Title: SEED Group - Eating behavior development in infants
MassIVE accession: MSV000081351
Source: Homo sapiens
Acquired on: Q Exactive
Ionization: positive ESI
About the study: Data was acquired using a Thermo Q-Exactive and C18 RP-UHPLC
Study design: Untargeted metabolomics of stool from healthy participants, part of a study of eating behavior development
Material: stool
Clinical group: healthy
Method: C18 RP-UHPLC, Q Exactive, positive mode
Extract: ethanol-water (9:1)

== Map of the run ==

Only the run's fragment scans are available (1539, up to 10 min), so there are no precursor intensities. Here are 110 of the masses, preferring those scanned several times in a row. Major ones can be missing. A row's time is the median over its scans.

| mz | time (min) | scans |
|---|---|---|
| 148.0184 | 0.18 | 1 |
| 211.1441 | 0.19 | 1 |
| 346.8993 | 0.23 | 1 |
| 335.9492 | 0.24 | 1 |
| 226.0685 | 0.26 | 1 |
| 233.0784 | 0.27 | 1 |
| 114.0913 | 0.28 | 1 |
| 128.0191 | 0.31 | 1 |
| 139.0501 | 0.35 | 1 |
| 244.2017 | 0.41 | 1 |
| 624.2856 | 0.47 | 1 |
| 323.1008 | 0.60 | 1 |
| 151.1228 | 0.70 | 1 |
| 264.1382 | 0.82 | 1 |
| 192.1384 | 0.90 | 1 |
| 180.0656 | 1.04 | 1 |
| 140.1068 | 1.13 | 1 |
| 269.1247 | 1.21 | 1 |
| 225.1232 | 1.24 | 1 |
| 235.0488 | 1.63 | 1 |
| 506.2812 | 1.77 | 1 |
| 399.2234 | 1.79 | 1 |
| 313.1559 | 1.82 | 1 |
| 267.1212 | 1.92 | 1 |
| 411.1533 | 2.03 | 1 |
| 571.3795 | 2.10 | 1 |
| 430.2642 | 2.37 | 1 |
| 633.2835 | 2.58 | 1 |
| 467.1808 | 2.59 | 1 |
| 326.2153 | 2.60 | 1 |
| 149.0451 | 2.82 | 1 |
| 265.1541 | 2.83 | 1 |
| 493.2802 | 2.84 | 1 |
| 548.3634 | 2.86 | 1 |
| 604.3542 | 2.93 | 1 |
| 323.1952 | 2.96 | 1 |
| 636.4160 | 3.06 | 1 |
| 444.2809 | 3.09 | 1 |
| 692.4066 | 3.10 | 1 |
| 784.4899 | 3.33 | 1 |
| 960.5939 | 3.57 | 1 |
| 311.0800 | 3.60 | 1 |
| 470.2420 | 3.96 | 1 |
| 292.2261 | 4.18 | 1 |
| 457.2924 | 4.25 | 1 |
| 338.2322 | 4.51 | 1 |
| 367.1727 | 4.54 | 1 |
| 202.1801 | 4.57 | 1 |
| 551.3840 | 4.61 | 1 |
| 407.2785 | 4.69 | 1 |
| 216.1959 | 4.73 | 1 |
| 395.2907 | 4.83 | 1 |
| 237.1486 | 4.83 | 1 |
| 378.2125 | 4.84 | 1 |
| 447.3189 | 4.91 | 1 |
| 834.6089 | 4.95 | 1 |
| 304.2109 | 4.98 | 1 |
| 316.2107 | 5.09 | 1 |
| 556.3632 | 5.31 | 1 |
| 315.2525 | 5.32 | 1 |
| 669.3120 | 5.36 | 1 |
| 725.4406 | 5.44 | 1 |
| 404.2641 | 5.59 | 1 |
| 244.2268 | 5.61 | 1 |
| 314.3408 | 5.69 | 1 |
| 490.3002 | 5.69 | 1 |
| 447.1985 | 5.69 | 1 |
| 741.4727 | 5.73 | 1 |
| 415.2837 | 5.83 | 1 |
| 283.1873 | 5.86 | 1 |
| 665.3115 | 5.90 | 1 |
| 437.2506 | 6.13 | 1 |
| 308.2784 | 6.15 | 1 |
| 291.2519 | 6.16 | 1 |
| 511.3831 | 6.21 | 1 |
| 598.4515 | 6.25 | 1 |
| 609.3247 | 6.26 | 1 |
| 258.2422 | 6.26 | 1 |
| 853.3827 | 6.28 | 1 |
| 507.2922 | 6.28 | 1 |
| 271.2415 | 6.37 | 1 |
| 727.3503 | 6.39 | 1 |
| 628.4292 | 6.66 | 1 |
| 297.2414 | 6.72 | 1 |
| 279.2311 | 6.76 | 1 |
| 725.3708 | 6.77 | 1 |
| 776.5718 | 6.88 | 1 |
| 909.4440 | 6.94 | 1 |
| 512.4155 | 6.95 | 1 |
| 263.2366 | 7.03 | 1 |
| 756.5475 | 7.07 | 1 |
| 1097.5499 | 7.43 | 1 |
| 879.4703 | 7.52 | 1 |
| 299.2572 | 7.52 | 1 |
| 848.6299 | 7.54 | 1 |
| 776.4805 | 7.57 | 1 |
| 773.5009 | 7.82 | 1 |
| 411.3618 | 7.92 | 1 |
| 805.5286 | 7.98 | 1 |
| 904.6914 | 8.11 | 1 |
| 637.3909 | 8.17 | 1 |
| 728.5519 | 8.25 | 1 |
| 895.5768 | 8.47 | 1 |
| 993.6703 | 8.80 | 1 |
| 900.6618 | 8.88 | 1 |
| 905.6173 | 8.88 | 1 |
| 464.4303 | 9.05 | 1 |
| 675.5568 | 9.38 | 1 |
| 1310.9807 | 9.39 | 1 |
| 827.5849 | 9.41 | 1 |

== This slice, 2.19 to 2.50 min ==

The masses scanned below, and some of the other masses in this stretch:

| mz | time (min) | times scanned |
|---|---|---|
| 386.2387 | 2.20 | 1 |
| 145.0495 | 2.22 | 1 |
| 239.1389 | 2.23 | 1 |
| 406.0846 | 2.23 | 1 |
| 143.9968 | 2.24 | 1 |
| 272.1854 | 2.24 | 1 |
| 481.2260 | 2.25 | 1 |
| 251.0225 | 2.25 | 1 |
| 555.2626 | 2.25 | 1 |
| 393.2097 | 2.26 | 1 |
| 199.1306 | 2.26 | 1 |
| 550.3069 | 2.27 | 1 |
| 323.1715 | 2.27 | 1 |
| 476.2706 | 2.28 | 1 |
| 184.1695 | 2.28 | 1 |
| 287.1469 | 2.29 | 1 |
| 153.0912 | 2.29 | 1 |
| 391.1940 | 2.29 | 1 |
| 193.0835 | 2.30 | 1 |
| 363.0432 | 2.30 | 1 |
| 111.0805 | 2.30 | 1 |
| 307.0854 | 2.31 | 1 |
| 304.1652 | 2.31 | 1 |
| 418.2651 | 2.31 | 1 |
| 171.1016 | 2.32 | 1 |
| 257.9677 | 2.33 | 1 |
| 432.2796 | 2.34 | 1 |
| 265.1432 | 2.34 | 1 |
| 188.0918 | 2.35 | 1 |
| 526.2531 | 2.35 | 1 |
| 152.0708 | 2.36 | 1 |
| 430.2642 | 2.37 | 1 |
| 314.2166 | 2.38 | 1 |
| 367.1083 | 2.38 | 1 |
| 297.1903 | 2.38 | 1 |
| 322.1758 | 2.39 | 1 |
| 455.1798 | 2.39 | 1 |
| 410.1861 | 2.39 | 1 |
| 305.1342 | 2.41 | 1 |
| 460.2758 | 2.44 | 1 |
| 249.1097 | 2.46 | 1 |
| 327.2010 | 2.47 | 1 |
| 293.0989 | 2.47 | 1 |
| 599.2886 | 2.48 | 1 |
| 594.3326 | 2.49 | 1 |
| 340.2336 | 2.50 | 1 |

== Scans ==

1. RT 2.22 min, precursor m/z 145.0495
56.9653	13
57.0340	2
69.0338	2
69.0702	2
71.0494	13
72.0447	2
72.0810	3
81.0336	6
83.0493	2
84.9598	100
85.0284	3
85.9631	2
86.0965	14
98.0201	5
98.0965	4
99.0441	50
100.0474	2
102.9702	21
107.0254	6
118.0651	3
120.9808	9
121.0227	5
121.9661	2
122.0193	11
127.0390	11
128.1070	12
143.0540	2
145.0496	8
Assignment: Neutral losses: H2O to 127.0390, CH2O2 to 99.0441, C2H2O3 to 71.0494. Small ions: 127.0390 C6H7O3+, 99.0441 C5H7O2+, 81.0336 C5H5O+, 71.0494 C4H7O+.

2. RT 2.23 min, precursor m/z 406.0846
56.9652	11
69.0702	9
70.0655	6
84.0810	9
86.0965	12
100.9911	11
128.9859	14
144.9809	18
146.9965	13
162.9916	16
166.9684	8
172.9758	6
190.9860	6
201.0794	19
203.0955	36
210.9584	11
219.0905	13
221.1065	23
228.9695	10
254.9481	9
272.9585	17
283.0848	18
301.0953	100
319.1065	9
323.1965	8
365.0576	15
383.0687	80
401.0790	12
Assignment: Probably not a sample metabolite as such: calcium adduct ion, CaC14H24NO8S+. Estimated probability 0.68.

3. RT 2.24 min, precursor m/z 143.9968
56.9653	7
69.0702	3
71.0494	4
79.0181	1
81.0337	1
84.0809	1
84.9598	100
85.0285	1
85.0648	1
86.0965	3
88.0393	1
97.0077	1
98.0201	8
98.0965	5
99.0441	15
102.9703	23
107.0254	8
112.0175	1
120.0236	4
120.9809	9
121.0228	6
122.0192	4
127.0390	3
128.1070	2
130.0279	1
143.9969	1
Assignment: Reads as inorganic or metal-containing ion. This scan alone may not settle the call. Estimated probability 0.78.

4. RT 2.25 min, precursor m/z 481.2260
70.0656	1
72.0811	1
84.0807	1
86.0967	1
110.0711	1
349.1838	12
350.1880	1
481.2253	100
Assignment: C20H34N4NaO8+; most likely C20H34N4O8 as [M+Na]+. No structure assigned. This ion alone may not settle the call. Estimated probability 0.88.
Peak assignments: 70.0656: C4H8N+; 72.0811: C4H10N+; 84.0807: C5H10N+; 86.0967: C5H12N+; 110.0711: C5H8N3+; 481.2253: C20H34N4NaO8+ (precursor)

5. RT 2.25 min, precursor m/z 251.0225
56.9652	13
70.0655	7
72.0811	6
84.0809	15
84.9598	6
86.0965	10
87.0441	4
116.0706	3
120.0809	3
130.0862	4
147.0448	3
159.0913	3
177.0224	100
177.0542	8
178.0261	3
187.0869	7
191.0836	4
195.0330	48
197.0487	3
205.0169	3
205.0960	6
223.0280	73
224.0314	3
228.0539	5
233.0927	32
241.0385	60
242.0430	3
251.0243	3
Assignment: Probably not a sample metabolite as such: calcium adduct ion, CaC10H11O5+. Estimated probability 0.69.

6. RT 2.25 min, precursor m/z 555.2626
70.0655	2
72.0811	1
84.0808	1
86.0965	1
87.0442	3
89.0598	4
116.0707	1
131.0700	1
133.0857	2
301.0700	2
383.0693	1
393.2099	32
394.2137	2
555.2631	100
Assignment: C22H44NaO14+; most likely C22H44O14 as [M+Na]+. No structure assigned. Estimated probability 0.76.
Chance of each structure for C22H44O14 [M+Na]+: OCCOCCOCCOCCOCCOCCOCCOCCOC1OC(CO)C(O)C(O)C1O (in silico) 0.18; other 0.82
Peak assignments: 87.0442: C4H7O2+; 89.0598: C4H9O2+; 393.2099: C16H34NaO9+; 555.2631: C22H44NaO14+ (precursor)

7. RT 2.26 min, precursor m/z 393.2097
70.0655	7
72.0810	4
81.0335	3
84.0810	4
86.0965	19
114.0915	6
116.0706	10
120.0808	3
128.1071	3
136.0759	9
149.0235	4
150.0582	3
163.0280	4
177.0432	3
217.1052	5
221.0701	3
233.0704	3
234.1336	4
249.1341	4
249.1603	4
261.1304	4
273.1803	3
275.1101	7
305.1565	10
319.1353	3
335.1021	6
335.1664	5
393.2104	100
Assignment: Small ions: 136.0759 C8H10NO+, 128.1071 C7H14NO+, 120.0808 C8H10N+, 116.0706 C5H10NO2+, 114.0915 C6H12NO+, 86.0965 C5H12N+, 84.0810 C5H10N+, 81.0335 C5H5O+, 72.0810 C4H10N+, 70.0655 C4H8N+.

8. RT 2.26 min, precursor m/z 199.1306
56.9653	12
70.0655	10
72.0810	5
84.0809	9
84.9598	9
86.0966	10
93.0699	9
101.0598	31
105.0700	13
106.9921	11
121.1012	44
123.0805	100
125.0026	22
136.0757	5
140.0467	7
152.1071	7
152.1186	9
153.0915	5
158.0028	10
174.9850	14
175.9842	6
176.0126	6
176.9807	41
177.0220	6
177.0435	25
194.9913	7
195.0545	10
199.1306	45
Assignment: Small ions: 152.1071 C9H14NO+, 123.0805 C8H11O+.

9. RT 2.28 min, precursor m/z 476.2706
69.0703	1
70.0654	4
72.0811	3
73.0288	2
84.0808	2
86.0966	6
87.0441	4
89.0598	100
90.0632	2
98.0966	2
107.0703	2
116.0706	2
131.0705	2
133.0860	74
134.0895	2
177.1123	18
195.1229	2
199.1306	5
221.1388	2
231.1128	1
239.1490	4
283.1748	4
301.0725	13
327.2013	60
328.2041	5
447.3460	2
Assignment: Appears at about the same time as scan 4, and together they fit one molecule, C20H34N4O8, as [M+Na]+ there and [M+NH4]+ here. From this scan alone: C19H42NO12+; most likely C19H38O12 as [M+NH4]+. No structure assigned. Estimated probability 0.78.
Chance of each structure for C19H38O12 [M+NH4]+: OCCOCCOCCOCCOCCOCCOCCOC1OCC(O)C(O)C1O (in silico) 0.14; OCCOCCOCCOCCOCCOCCOCCOC1OC(CO)C(O)C1O (in silico) 0.03; other 0.83
Peak assignments: 87.0441: C4H7O2+; 89.0598: C4H9O2+; 177.1123: C8H17O4+; 283.1748: C12H27O7+; 327.2013: C14H31O8+

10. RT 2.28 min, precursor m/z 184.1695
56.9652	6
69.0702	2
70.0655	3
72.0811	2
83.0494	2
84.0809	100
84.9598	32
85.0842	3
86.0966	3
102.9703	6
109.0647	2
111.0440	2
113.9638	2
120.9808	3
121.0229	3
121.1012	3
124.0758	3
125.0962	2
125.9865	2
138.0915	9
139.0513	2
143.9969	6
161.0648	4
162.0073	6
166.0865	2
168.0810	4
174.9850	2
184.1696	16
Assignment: C11H22NO+; most likely C11H21NO as [M+H]+. No structure assigned. Estimated probability 0.82.
Peak assignments: 84.0809: C5H10N+; 184.1696: C11H22NO+ (precursor)

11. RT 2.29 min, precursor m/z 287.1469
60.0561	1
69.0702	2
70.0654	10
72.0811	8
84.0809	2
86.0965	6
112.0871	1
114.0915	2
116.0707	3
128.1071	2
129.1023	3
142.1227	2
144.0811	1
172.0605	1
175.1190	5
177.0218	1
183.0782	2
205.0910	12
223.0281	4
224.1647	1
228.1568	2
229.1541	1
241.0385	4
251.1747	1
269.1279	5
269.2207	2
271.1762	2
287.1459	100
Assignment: Small ions: 144.0811 C10H10N+, 142.1227 C8H16NO+, 129.1023 C6H13N2O+, 128.1071 C7H14NO+, 116.0707 C5H10NO2+, 114.0915 C6H12NO+, 112.0871 C5H10N3+, 86.0965 C5H12N+, 84.0809 C5H10N+, 72.0811 C4H10N+, 70.0654 C4H8N+, 69.0702 C5H9+.

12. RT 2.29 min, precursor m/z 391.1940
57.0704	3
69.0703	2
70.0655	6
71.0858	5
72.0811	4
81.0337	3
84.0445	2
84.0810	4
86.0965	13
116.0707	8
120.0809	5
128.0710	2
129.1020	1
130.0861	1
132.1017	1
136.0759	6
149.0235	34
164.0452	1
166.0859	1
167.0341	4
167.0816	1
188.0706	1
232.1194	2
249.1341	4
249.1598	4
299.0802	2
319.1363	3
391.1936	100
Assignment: Small ions: 136.0759 C8H10NO+, 128.0710 C6H10NO2+, 120.0809 C8H10N+, 116.0707 C5H10NO2+, 86.0965 C5H12N+, 84.0810 C5H10N+, 81.0337 C5H5O+, 72.0811 C4H10N+, 71.0858 C5H11+, 70.0655 C4H8N+, 57.0704 C4H9+.

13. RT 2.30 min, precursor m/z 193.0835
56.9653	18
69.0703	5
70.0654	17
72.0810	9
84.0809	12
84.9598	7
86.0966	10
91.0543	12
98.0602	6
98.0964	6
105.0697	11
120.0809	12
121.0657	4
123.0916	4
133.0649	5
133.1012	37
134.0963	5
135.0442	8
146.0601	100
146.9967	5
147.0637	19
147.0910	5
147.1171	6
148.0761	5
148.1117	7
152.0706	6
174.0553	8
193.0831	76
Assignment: Small ions: 152.0706 C8H10NO2+, 147.0910 C9H11N2+, 120.0809 C8H10N+, 98.0602 C5H8NO+, 86.0966 C5H12N+, 84.0809 C5H10N+, 72.0810 C4H10N+, 70.0654 C4H8N+.

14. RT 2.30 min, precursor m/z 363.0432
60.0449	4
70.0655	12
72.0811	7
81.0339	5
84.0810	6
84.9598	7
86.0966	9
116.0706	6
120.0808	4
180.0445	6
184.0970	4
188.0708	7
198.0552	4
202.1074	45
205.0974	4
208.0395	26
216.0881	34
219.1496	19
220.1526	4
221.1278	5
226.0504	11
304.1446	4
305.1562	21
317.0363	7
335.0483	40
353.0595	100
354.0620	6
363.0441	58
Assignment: Neutral losses: CO to 335.0483. Small ions: 116.0706 C5H10NO2+, 86.0966 C5H12N+, 84.0810 C5H10N+, 72.0811 C4H10N+, 70.0655 C4H8N+.

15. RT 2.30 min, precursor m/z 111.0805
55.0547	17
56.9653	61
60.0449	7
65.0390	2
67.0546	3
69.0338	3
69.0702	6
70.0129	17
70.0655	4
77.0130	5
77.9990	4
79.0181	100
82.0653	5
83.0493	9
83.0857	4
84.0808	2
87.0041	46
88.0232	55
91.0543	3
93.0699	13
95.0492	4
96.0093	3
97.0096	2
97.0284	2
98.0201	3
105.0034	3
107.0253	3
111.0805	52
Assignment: C7H11O+; most likely C7H10O as [M+H]+. No structure assigned. Much of the strong signal is not assigned to this ion.

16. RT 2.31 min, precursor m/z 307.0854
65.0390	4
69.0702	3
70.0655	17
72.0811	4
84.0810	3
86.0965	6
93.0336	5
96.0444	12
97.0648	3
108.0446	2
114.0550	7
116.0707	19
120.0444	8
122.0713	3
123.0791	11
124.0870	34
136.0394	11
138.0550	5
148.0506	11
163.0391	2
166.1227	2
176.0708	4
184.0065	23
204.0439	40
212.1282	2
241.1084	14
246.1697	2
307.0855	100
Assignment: Tentatively Cc1cc(C)nc(NS(=O)(=O)c2ccc(NC=O)cc2)n1 (C13H14N4O3S, [M+H]+). Estimated probability 0.70. Likely class: Benzene and substituted derivatives.
Chance of each structure for C13H14N4O3S [M+H]+: Cc1cc(C)nc(NS(=O)(=O)c2ccc(NC=O)cc2)n1 0.70; other 0.30
Peak assignments: 65.0390: C5H5+; 69.0702: C5H9+; 70.0655: C4H8N+; 72.0811: C4H10N+; 84.0810: C5H10N+; 93.0336: C6H5O+; 96.0444: C5H6NO+; 97.0648: C6H9O+; 108.0446: C6H6NO+; 114.0550: C5H8NO2+; 116.0707: C5H10NO2+; 120.0444: C7H6NO+; 122.0713: C6H8N3+; 123.0791: C6H9N3+•; 124.0870: C6H10N3+; 136.0394: C7H6NO2+; 138.0550: C7H8NO2+; 148.0506: C7H6N3O+; 163.0391: C9H7O3+; 176.0708: C10H10NO2+; 184.0065: C7H6NO3S+; 204.0439: C6H10N3O3S+; 241.1084: C13H13N4O+; 307.0855: C13H15N4O3S+ (precursor)

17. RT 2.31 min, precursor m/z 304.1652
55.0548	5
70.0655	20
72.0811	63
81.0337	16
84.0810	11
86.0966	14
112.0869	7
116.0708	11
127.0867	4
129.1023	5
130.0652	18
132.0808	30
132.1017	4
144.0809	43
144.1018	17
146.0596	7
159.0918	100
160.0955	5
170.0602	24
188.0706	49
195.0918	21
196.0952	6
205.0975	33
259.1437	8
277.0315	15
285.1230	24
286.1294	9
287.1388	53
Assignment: Likely Val-trp, CC(C)C(N)C(=O)NC(Cc1c[nH]c2ccccc12)C(=O)O or a close isomer (C16H21N3O3, [M+H]+). Estimated probability 0.73. Likely class: Carboxylic acids and derivatives.
Peak assignments: 55.0548: C4H7+; 70.0655: C4H8N+; 72.0811: C4H10N+; 81.0337: C5H5O+; 84.0810: C5H10N+; 86.0966: C5H12N+; 112.0869: C5H10N3+; 116.0708: C5H10NO2+; 127.0867: C6H11N2O+; 129.1023: C6H13N2O+; 130.0652: C9H8N+; 132.0808: C9H10N+; 132.1017: C6H14NO2+; 144.0809: C10H10N+; 144.1018: C7H14NO2+; 146.0596: C9H8NO+; 159.0918: C10H11N2+; 170.0602: C11H8NO+; 188.0706: C11H10NO2+; 195.0918: C13H11N2+; 205.0975: C11H13N2O2+; 259.1437: C15H19N2O2+; 287.1388: C16H19N2O3+

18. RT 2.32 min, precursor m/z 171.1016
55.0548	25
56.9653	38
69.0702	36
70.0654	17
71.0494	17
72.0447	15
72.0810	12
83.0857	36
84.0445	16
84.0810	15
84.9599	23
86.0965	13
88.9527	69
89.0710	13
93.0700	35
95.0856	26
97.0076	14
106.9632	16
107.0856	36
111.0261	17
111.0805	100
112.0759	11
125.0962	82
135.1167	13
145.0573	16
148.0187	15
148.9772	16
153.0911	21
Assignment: Neutral losses: H2O to 153.0911, CH2O2 to 125.0962, C2H4O2 to 111.0805, CH2O2 + H2O to 107.0856. Small ions: 125.0962 C8H13O+, 112.0759 C6H10NO+, 111.0805 C7H11O+, 107.0856 C8H11+, 95.0856 C7H11+, 93.0700 C7H9+, 83.0857 C6H11+, 71.0494 C4H7O+, 69.0702 C5H9+, 55.0548 C4H7+.

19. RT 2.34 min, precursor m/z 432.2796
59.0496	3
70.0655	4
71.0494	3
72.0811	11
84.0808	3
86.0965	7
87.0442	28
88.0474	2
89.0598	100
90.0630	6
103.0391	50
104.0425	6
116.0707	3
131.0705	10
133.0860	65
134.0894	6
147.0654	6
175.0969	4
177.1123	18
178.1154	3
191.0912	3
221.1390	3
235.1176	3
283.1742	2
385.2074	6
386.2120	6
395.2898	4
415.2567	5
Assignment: Likely Nonaethylene glycol, OCCOCCOCCOCCOCCOCCOCCOCCOCCO (C18H38O10, [M+NH4]+). Estimated probability 0.82. Likely class: Organooxygen compounds.
Chance of each structure for C18H38O10 [M+NH4]+: Nonaethylene glycol, OCCOCCOCCOCCOCCOCCOCCOCCOCCO 0.82; other 0.18
Peak assignments: 87.0442: C4H7O2+; 89.0598: C4H9O2+ from *CCOCCO; 103.0391: C4H7O3+; 131.0705: C6H11O3+; 147.0654: C6H11O4+; 175.0969: C8H15O4+; 177.1123: C8H17O4+ from *CCOCCOCCOCCO

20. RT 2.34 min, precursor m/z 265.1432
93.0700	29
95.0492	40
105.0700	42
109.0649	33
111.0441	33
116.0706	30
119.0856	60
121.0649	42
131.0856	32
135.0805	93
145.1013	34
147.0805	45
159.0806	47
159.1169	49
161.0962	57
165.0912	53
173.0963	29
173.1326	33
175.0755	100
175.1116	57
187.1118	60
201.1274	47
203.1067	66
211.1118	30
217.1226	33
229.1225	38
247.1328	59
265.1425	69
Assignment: Neutral losses: H2O to 247.1328, 2 H2O to 229.1225, CH2O2 + H2O to 201.1274, C6H10O4 to 119.0856. Small ions: 173.1326 C13H17+, 159.1169 C12H15+, 145.1013 C11H13+, 135.0805 C9H11O+, 131.0856 C10H11+, 121.0649 C8H9O+, 119.0856 C9H11+, 116.0706 C5H10NO2+, 111.0441 C6H7O2+, 109.0649 C7H9O+, 105.0700 C8H9+, 95.0492 C6H7O+, 93.0700 C7H9+.

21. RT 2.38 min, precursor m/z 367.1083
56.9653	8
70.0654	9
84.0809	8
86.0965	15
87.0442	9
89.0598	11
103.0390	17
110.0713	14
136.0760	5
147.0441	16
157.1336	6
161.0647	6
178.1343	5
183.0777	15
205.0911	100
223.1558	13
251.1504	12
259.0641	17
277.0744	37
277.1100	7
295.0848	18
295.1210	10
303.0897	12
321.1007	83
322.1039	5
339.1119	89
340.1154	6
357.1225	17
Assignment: Small ions: 157.1336 C8H17N2O+, 110.0713 C5H8N3+, 103.0390 C4H7O3+, 89.0598 C4H9O2+, 87.0442 C4H7O2+, 86.0965 C5H12N+, 84.0809 C5H10N+, 70.0654 C4H8N+.

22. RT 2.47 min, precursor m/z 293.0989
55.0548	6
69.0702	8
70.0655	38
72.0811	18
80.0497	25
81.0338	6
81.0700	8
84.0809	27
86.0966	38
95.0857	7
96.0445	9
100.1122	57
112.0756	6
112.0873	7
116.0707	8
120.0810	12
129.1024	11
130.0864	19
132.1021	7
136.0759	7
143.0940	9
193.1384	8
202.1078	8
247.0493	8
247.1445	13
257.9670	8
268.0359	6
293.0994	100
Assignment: Small ions: 132.1021 C6H14NO2+, 130.0864 C6H12NO2+, 129.1024 C6H13N2O+, 116.0707 C5H10NO2+, 112.0756 C6H10NO+, 96.0445 C5H6NO+, 95.0857 C7H11+, 86.0966 C5H12N+, 84.0809 C5H10N+, 81.0700 C6H9+, 81.0338 C5H5O+, 80.0497 C5H6N+, 72.0811 C4H10N+, 70.0655 C4H8N+, 69.0702 C5H9+, 55.0548 C4H7+. Tentative formulas, best first: C11H21N2O3S2+ 0.29; C10H17N2O8+ 0.09.

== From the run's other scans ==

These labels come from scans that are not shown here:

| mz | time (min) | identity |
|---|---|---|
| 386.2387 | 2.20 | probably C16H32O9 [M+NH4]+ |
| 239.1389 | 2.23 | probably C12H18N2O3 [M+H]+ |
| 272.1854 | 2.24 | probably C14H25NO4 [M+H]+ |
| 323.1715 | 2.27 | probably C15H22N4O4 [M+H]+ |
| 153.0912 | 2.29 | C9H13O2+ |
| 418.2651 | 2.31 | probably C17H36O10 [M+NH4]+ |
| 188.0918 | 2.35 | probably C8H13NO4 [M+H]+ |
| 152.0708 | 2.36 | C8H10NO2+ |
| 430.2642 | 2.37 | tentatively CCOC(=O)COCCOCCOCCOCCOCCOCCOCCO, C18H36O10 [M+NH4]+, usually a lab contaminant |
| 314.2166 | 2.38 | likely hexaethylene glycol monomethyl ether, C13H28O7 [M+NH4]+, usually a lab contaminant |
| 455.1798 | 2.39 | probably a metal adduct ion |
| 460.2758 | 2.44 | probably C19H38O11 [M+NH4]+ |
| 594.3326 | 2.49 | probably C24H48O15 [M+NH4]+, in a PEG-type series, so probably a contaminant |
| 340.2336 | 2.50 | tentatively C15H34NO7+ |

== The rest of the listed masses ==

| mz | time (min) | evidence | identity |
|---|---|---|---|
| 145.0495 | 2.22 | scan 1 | unknown |
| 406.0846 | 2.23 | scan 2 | probably a calcium adduct ion |
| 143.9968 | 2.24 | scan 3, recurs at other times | probably an inorganic or metal-containing ion (perhaps background, or a peak's tail) |
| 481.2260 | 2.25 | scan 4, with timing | probably C20H34N4O8 [M+Na]+, though it may just be [M+Na]+ of the molecule that gives 476.2706 (C19H38O12) |
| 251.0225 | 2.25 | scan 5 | probably a calcium adduct ion |
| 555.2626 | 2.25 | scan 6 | probably C22H44O14 [M+Na]+, in a PEG-type series, so probably a contaminant |
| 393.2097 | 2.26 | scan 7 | unknown |
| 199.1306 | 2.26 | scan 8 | unknown |
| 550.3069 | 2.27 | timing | probably [M+NH4]+ of the molecule that gives 555.2626 (C22H44O14), in a PEG-type series, so probably a contaminant |
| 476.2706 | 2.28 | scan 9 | probably C19H38O12 [M+NH4]+ |
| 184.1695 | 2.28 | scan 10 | probably C11H21NO [M+H]+ |
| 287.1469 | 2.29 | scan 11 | unknown |
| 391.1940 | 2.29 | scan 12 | unknown |
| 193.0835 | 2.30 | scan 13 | unknown |
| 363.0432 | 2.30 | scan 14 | unknown |
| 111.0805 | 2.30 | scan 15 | probably C7H10O [M+H]+ (the spectrum may be mixed) |
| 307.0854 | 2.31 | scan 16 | tentatively Cc1cc(C)nc(NS(=O)(=O)c2ccc(NC=O)cc2)n1, C13H14N4O3S [M+H]+ |
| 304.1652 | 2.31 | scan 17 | likely Val-trp or an isomer, C16H21N3O3 [M+H]+ |
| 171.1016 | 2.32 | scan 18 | unknown |
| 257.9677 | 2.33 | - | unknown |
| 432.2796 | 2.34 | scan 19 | likely Nonaethylene glycol, C18H38O10 [M+NH4]+, usually a lab contaminant |
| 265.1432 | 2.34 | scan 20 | unknown |
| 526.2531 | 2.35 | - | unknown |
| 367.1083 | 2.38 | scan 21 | unknown |
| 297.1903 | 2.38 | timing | probably [M+H]+ of the molecule that gives 314.2166 (likely hexaethylene glycol monomethyl ether), usually a lab contaminant |
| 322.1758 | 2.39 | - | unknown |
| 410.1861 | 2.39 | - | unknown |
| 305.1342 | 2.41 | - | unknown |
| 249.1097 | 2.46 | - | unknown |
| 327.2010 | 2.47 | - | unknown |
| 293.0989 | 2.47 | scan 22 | unknown |
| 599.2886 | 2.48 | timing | probably [M+Na]+ of the molecule that gives 594.3326 (C24H48O15), in a PEG-type series, so probably a contaminant |

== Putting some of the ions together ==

- At 2.25 min, 2 masses probably come from one molecule, C22H44O14, in a PEG-type series, so probably a contaminant: 555.2626 [M+Na]+ and 550.3069 [M+NH4]+.
- At 2.38 min, 2 masses probably come from one molecule, likely hexaethylene glycol monomethyl ether (C13H28O7), usually a lab contaminant: 314.2166 [M+NH4]+ and 297.1903 [M+H]+.
- At 2.49 min, 2 masses probably come from one molecule, C24H48O15, in a PEG-type series, so probably a contaminant: 594.3326 [M+NH4]+ and 599.2886 [M+Na]+.